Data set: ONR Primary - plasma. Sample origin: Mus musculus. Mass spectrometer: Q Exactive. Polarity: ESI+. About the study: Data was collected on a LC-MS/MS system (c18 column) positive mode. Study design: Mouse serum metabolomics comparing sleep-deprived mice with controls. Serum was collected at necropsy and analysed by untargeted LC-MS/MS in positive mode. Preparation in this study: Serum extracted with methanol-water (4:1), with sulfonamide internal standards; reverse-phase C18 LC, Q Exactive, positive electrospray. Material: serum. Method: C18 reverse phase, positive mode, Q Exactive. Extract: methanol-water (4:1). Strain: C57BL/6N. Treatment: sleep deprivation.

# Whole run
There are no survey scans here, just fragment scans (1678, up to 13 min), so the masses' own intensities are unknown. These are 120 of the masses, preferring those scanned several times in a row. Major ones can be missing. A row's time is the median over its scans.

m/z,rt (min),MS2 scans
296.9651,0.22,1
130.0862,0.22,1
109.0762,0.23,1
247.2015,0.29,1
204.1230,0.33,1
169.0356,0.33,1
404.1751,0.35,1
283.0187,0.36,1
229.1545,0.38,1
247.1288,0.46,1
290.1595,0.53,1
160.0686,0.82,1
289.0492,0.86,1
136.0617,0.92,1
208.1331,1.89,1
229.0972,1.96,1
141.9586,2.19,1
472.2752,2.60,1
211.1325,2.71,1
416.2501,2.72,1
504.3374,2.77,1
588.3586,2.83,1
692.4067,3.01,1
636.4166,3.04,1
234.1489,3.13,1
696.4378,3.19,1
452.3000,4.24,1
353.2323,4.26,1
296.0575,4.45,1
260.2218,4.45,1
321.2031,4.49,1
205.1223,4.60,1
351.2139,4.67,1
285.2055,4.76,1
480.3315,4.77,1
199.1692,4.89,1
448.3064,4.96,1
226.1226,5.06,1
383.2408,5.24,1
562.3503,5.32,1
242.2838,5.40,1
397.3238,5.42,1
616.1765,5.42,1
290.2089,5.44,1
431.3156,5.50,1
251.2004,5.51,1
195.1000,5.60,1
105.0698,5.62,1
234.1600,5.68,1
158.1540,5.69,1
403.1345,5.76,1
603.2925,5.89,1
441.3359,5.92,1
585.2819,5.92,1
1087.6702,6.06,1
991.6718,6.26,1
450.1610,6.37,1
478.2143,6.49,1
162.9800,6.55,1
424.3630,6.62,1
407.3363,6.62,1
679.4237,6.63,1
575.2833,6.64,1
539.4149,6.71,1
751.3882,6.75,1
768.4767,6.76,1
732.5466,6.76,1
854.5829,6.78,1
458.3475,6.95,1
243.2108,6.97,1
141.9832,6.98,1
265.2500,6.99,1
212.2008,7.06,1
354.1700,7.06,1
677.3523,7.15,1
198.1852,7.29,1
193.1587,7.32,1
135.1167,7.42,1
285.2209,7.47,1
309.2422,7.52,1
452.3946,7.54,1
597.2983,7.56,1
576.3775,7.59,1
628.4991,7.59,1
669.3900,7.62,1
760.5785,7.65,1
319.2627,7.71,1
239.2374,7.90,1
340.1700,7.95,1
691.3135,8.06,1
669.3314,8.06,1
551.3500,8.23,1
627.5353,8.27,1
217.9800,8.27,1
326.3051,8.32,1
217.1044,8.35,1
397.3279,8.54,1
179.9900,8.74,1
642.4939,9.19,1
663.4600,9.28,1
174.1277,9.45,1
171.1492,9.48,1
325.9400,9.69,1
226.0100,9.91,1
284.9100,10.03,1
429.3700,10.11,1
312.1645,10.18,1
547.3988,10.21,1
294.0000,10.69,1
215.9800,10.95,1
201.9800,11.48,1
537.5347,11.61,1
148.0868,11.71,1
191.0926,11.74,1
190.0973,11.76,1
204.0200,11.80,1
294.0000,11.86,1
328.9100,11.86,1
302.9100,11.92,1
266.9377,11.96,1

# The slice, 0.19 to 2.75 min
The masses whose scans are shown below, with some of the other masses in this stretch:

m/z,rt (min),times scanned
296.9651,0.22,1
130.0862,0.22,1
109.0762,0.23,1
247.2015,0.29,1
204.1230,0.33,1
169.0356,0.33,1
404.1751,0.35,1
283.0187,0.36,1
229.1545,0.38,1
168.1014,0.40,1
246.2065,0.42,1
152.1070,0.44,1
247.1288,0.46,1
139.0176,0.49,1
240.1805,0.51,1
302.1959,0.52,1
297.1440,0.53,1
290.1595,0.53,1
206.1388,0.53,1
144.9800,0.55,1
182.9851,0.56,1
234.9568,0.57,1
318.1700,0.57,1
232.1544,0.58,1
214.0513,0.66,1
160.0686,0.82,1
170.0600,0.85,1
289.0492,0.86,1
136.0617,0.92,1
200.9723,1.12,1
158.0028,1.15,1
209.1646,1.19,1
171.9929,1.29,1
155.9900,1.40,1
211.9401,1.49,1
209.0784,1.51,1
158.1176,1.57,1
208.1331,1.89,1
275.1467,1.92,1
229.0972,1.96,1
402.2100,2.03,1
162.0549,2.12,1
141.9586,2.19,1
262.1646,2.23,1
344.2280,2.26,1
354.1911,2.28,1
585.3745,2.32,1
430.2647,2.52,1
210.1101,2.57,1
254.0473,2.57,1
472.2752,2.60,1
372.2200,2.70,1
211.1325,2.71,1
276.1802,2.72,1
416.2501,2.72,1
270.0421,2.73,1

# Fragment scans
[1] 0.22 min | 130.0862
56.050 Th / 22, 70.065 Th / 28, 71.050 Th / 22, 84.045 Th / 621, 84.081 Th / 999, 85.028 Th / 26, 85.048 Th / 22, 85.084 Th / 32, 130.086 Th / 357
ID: Ion formula C6H12NO2+; adduct and structure open. Estimated probability 1.00. Class: Carboxylic acids and derivatives.
Peak assignments:
130.086: C6H12NO2+ precursor
84.081: C5H10N+ (loss of CH2O2)
84.045: C4H6NO+ (loss of C2H6O)

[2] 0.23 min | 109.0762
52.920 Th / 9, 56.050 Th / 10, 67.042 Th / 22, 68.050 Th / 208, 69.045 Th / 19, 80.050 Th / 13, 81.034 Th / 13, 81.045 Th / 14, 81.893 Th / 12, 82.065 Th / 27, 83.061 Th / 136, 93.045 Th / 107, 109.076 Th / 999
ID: Ion formula C6H9N2+; adduct and structure open. Estimated probability 1.00.
Peak assignments:
109.076: C6H9N2+ precursor
93.045: C5H5N2+ (loss of CH4)
83.061: C4H7N2+ (loss of C2H2)
82.065: C5H8N+ (loss of HCN)
81.045: C4H5N2+ (loss of C2H4)
80.050: C5H6N+ (loss of CH3N)
69.045: C3H5N2+ (loss of C3H4)
68.050: C4H6N+ (loss of C2H3N)
56.050: C3H6N+ (loss of C3H3N)

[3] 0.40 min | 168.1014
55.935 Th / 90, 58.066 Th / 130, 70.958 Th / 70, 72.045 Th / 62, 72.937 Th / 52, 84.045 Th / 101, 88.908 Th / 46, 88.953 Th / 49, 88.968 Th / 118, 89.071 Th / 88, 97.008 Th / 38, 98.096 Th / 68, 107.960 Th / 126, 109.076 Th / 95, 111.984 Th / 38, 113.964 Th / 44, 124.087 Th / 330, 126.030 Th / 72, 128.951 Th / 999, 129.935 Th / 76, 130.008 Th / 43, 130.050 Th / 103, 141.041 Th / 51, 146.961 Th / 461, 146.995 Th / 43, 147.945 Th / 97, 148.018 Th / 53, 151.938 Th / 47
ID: Best ion formula, uncertain: C9H14NO2+. Much of the strong signal is not assigned to this ion.

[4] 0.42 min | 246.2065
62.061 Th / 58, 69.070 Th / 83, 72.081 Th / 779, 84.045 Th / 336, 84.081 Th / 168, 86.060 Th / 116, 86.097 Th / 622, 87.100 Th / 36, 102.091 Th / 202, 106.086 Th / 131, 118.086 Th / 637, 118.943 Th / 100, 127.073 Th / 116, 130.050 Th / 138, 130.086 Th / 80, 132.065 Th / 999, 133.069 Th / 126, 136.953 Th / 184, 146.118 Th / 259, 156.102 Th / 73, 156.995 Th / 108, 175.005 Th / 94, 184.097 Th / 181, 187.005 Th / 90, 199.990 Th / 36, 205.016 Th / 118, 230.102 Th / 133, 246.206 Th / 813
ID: Ion C13H28NO3+, likely [M+H]+ of C13H27NO3; structure open. A better scan would help confirm this. Estimated probability 0.82.
Candidates for C13H27NO3 [M+H]+, with the chance of each:
CC1(C)CC(O)CC(C)(C)N1CCOCCO (in silico), p=0.15
CC1(C)CC(OCCO)CC(C)(C)N1CCO, p=0.04
CC(C)(O)CON1C(C)(C)CC(O)CC1(C)C, p=0.03
none of these, p=0.78
Peak assignments:
246.206: C13H28NO3+ precursor
146.118: C7H16NO2+
132.065: C5H10NO3+
130.086: C6H12NO2+
118.086: C5H12NO2+
106.086: C4H12NO2+
102.091: C5H12NO+
86.097: C5H12N+
86.060: C4H8NO+
84.081: C5H10N+
84.045: C4H6NO+
72.081: C4H10N+
69.070: C5H9+
62.061: C2H8NO+

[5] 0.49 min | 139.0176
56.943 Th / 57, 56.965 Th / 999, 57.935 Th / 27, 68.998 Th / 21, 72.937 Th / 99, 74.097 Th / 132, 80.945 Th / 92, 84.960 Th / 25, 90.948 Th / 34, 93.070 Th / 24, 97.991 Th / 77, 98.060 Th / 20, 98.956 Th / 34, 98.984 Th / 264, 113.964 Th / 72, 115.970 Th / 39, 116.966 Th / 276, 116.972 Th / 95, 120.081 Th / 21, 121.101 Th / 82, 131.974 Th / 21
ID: Likely inorganic or metal-containing ion. Estimated probability 0.80.

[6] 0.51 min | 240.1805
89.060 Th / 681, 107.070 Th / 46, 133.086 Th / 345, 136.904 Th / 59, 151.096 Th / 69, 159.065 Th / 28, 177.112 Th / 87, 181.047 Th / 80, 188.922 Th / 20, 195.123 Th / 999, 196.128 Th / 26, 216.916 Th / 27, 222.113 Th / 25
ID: [M+NH4]+ of C10H22O5, probably 3,6,9,12-Tetraoxatetradecan-1-ol, CCOCCOCCOCCOCCO. Estimated probability 0.72. Class: Organooxygen compounds.
Candidates for C10H22O5 [M+NH4]+, with the chance of each:
3,6,9,12-Tetraoxatetradecan-1-ol, CCOCCOCCOCCOCCO, p=0.72
none of these, p=0.28
Peak assignments:
195.123: C8H19O5+ (loss of C2H7N)
177.112: C8H17O4+
151.096: C6H15O4+ from *OCCOCCOCCO
107.070: C4H11O3+ from *OCCOCCO
89.060: C4H9O2+

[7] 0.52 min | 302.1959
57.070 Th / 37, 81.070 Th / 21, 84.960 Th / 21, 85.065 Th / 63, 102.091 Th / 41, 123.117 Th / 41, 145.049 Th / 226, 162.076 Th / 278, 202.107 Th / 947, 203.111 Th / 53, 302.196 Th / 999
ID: [M+H]+ of C15H27NO5, probably CC1(C)CC(O)CC(C)(C)N1CCOC(=O)CCC(=O)O. Estimated probability 0.73.
Candidates for C15H27NO5 [M+H]+, with the chance of each:
CC1(C)CC(O)CC(C)(C)N1CCOC(=O)CCC(=O)O, p=0.73
none of these, p=0.27
Peak assignments:
302.196: C15H28NO5+ precursor
202.107: C9H16NO4+
162.076: C6H12NO4+
145.049: C6H9O4+ from *CCOC(=O)CCC(=O)O
123.117: C9H15+
102.091: C5H12NO+
85.065: C5H9O+

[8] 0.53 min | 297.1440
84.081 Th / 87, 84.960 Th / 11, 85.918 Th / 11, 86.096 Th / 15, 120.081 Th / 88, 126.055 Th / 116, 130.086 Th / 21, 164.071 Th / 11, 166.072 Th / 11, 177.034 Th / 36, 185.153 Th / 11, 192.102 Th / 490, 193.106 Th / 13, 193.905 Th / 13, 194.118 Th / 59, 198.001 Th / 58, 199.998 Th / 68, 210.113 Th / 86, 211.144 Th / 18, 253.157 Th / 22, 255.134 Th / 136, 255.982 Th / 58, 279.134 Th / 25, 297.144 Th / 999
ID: Ion C14H21N2O5+, likely [M+H]+ of C14H20N2O5; structure open. Estimated probability 0.84. Class: Carboxylic acids and derivatives.
Candidates for C14H20N2O5 [M+H]+, with the chance of each:
CC(=O)NC(CCCCn1cc(O)c(=O)cc1C)C(=O)O (in silico), p=0.10
CC(=O)NC(CCCCn1ccc(=O)c(O)c1C)C(=O)O (in silico), p=0.05
CC(=O)NC(CCCCNCC(=O)c1ccco1)C(=O)O (in silico), p=0.03
none of these, p=0.82
Peak assignments:
297.144: C14H21N2O5+ precursor
279.134: C14H19N2O4+ (loss of H2O)
255.134: C12H19N2O4+ (loss of C2H2O)
210.113: C11H16NO3+ (loss of C3H5NO2)
194.118: C11H16NO2+
192.102: C11H14NO2+
130.086: C6H12NO2+
126.055: C6H8NO2+
120.081: C8H10N+
84.081: C5H10N+

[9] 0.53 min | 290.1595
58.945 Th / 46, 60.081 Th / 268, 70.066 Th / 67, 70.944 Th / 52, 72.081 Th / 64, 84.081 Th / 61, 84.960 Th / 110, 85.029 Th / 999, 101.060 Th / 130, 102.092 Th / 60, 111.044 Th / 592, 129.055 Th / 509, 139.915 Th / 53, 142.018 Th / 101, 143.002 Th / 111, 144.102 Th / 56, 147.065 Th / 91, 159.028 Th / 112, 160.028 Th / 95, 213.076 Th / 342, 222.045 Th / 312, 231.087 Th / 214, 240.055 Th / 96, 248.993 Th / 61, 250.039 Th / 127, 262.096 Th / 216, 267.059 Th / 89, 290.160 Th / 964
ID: acylcarnitine; CAR 6:1;O2; C13H23NO6; [M+H]+. The places of the oxygens and of any double bond are not determined.
Peak assignments:
290.160: C13H24NO6+ precursor
231.087: C10H15O6+ (loss of C3H9N)
213.076: C10H13O5+
159.028: C6H7O5+
147.065: C6H11O4+
144.102: C7H14NO2+
129.055: C6H9O3+
111.044: C6H7O2+
102.092: C5H12NO+
101.060: C5H9O2+
85.029: C4H5O2+
84.081: C5H10N+
72.081: C4H10N+
70.066: C4H8N+
60.081: C3H10N+

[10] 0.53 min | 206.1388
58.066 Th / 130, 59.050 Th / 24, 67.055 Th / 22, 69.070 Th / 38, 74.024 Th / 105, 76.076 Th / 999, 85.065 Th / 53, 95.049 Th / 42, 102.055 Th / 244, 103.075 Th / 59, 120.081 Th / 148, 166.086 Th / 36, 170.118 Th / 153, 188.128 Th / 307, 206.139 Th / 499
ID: [M+H]+ of Dexpanthenol (C9H19NO4); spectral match. C(C)(C)(CO)C(O)C(=O)NCCCO. Class: Lipids and lipid-like molecules / Fatty Acyls.
Peak assignments:
206.139: C9H20NO4+ precursor
188.128: C9H18NO3+ (loss of H2O)
170.118: C9H16NO2+ (loss of 2 H2O)
103.075: C5H11O2+ from *C(O)C(C)(C)CO
102.055: C4H8NO2+ from *C(=O)NCCCO
95.049: C6H7O+
85.065: C5H9O+
76.076: C3H10NO+
74.024: C2H4NO2+
69.070: C5H9+
67.055: C5H7+
59.050: C3H7O+
58.066: C3H8N+

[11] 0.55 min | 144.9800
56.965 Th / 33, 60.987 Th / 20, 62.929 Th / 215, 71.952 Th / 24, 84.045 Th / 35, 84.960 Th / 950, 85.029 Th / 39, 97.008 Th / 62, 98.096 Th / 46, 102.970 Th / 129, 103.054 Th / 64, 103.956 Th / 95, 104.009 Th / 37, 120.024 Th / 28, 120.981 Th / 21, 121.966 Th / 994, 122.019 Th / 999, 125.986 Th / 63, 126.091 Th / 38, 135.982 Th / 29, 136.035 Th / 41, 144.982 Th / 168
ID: Likely inorganic or metal-containing ion. Estimated probability 0.80.

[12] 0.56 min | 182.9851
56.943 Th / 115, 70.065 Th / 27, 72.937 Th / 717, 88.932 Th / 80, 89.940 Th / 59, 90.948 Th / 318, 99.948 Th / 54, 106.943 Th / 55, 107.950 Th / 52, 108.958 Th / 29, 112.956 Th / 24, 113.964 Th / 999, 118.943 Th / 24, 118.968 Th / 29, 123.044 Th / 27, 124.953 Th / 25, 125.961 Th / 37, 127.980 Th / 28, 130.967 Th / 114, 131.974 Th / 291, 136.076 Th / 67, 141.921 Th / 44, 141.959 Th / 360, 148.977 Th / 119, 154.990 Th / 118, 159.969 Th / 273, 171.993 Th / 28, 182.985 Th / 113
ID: Likely inorganic or metal-containing ion. Estimated probability 0.80.

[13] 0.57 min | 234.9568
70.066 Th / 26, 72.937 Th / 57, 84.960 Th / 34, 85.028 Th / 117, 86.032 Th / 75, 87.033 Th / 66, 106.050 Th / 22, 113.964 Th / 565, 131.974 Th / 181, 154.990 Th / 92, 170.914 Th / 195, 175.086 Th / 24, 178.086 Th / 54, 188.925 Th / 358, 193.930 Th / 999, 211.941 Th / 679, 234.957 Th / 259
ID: Likely inorganic or metal-containing ion. Estimated probability 0.80.

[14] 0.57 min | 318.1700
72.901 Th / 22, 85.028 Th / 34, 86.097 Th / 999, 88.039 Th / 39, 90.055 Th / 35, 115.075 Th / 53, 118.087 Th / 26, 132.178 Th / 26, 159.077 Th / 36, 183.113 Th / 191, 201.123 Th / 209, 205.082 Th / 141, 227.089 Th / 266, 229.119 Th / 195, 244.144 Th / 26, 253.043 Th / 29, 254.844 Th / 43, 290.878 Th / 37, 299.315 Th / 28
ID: Best ion formula, uncertain: C18H24NO4+. A better scan would help confirm this.

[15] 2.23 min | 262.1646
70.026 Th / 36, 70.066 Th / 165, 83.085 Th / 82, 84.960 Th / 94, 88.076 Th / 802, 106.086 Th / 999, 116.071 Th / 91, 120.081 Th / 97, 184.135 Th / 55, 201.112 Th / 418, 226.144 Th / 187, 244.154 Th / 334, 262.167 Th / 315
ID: Ion C12H24NO5+, likely [M+H]+ of C12H23NO5; structure open. Estimated probability 0.99. Class: Fatty Acyls.
Candidates for C12H23NO5 [M+H]+, with the chance of each:
O=C(O)CCCCCCC(=O)OCCNCCO (in silico), p=0.13
O=C(O)CCCCCCC(=O)N(CCO)CCO (in silico), p=0.06
none of these, p=0.81
Peak assignments:
262.167: C12H24NO5+ precursor
244.154: C12H22NO4+ (loss of H2O)
226.144: C12H20NO3+ (loss of 2 H2O)
201.112: C10H17O4+ (loss of C2H7NO)
120.081: C8H10N+
116.071: C5H10NO2+
106.086: C4H12NO2+
88.076: C4H10NO+
83.085: C6H11+
70.066: C4H8N+

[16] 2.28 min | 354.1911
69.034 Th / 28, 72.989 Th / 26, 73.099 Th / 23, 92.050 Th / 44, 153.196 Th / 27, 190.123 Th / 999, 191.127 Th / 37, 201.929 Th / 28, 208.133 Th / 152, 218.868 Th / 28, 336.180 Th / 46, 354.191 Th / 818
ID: Formula only (level 4): C18H27NO6, [M+H]+.
Peak assignments:
354.191: C18H28NO6+ precursor
336.180: C18H26NO5+ (loss of H2O)
208.133: C12H18NO2+
190.123: C12H16NO+
92.050: C6H6N+

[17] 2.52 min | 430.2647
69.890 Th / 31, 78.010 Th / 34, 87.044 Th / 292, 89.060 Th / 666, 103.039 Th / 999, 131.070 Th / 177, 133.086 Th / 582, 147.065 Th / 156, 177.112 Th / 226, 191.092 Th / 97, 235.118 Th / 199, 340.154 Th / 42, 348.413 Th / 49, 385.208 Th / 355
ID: Ion C18H40NO10+, likely [M+NH4]+ of C18H36O10; structure open. Estimated probability 0.93.
Candidates for C18H36O10 [M+NH4]+, with the chance of each:
CCOC(=O)COCCOCCOCCOCCOCCOCCOCCO, p=0.35
COC(=O)CCOCCOCCOCCOCCOCCOCCOCCO, p=0.13
none of these, p=0.52
Peak assignments:
385.208: C16H33O10+ (loss of C2H7N)
235.118: C10H19O6+
191.092: C8H15O5+
177.112: C8H17O4+
147.065: C6H11O4+
133.086: C6H13O3+
131.070: C6H11O3+
103.039: C4H7O3+
89.060: C4H9O2+
87.044: C4H7O2+

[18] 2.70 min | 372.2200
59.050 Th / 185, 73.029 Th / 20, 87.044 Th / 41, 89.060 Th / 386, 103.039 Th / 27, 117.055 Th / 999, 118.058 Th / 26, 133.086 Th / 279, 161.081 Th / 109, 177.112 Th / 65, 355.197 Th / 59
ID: Formula C19H33NO4S ([M+H]+), rings plus double bonds: 4. No structure assigned.
Peak assignments:
161.081: C7H13O4+
117.055: C5H9O3+
87.044: C4H7O2+
59.050: C3H7O+

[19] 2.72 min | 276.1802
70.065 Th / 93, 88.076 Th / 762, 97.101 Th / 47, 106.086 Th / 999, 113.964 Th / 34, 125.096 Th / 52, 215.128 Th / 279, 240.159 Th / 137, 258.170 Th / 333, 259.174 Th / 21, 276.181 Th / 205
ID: Ion C13H26NO5+, likely [M+H]+ of C13H25NO5; structure open. Estimated probability 1.00.
Candidates for C13H25NO5 [M+H]+, with the chance of each:
O=C(O)CCCCCCCC(=O)OCCNCCO (in silico), p=0.19
O=C(O)CCCCCCCC(=O)N(CCO)CCO (in silico), p=0.05
none of these, p=0.76
Peak assignments:
276.181: C13H26NO5+ precursor
258.170: C13H24NO4+ (loss of H2O)
240.159: C13H22NO3+ (loss of 2 H2O)
215.128: C11H19O4+ (loss of C2H7NO)
125.096: C8H13O+
106.086: C4H12NO2+
97.101: C7H13+
88.076: C4H10NO+
70.065: C4H8N+

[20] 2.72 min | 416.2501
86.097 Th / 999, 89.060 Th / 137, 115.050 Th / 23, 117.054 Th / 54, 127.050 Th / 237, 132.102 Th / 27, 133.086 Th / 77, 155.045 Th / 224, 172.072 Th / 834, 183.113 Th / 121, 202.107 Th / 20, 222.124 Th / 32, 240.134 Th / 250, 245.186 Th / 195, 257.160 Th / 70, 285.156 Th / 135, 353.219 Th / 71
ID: Ion C18H34N5O6+, likely [M+H]+ of C18H33N5O6; structure open. Estimated probability 0.99. Class: Polypeptides.
Peak assignments:
353.219: C17H29N4O4+ (loss of CH5NO2)
285.156: C12H21N4O4+
257.160: C11H21N4O3+
245.186: C12H25N2O3+
240.134: C11H18N3O3+
183.113: C9H15N2O2+
172.072: C6H10N3O3+
155.045: C6H7N2O3+
133.086: C6H13O3+
127.050: C5H7N2O2+
117.054: C5H9O3+
89.060: C4H9O2+
86.097: C5H12N+

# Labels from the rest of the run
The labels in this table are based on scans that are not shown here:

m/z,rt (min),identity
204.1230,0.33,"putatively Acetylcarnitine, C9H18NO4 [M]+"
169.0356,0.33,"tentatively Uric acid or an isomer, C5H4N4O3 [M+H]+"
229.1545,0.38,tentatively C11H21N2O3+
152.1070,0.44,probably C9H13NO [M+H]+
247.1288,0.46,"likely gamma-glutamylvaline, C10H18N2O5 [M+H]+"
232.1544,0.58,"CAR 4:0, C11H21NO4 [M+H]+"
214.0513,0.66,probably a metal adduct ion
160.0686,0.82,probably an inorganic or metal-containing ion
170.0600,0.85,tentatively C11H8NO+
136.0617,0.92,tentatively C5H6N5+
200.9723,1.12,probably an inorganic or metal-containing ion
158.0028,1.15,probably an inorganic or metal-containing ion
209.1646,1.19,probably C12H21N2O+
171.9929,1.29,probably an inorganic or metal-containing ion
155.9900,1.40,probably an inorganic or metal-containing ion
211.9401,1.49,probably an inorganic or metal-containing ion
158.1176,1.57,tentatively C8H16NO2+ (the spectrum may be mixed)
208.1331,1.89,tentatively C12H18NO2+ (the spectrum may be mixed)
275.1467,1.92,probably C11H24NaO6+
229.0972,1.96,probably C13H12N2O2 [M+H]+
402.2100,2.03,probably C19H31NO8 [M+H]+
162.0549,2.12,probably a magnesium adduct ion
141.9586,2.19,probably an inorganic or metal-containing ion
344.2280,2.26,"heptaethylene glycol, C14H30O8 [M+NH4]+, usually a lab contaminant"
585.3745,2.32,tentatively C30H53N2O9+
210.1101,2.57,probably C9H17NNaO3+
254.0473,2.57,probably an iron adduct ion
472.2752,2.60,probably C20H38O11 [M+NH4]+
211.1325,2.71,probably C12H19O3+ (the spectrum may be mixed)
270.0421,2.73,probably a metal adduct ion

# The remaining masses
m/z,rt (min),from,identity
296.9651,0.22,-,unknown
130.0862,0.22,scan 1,C6H12NO2+
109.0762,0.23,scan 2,C6H9N2+
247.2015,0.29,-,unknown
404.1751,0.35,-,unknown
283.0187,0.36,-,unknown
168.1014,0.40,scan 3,tentatively C9H14NO2+ (the spectrum may be mixed)
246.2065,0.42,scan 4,probably C13H27NO3 [M+H]+
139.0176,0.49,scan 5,probably an inorganic or metal-containing ion
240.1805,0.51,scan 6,"likely 3,6,9,12-Tetraoxatetradecan-1-ol, C10H22O5 [M+NH4]+, usually a lab contaminant"
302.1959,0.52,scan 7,"likely CC1(C)CC(O)CC(C)(C)N1CCOC(=O)CCC(=O)O, C15H27NO5 [M+H]+, usually a lab contaminant"
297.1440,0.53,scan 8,probably C14H20N2O5 [M+H]+
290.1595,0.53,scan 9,"CAR 6:1;O2, C13H23NO6 [M+H]+"
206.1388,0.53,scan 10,"putatively Dexpanthenol, C9H19NO4 [M+H]+"
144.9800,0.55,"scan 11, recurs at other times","probably an inorganic or metal-containing ion (perhaps background, or a peak's tail)"
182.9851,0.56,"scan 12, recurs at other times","probably an inorganic or metal-containing ion (perhaps background, or a peak's tail)"
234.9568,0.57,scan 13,probably an inorganic or metal-containing ion
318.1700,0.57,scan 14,tentatively C18H24NO4+
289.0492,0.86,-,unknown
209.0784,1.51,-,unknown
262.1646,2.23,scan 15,probably C12H23NO5 [M+H]+
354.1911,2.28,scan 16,probably C18H27NO6 [M+H]+
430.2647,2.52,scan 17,probably C18H36O10 [M+NH4]+
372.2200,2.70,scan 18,probably C19H33NO4S [M+H]+
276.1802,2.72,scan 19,probably C13H25NO5 [M+H]+
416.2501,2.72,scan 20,probably C18H33N5O6 [M+H]+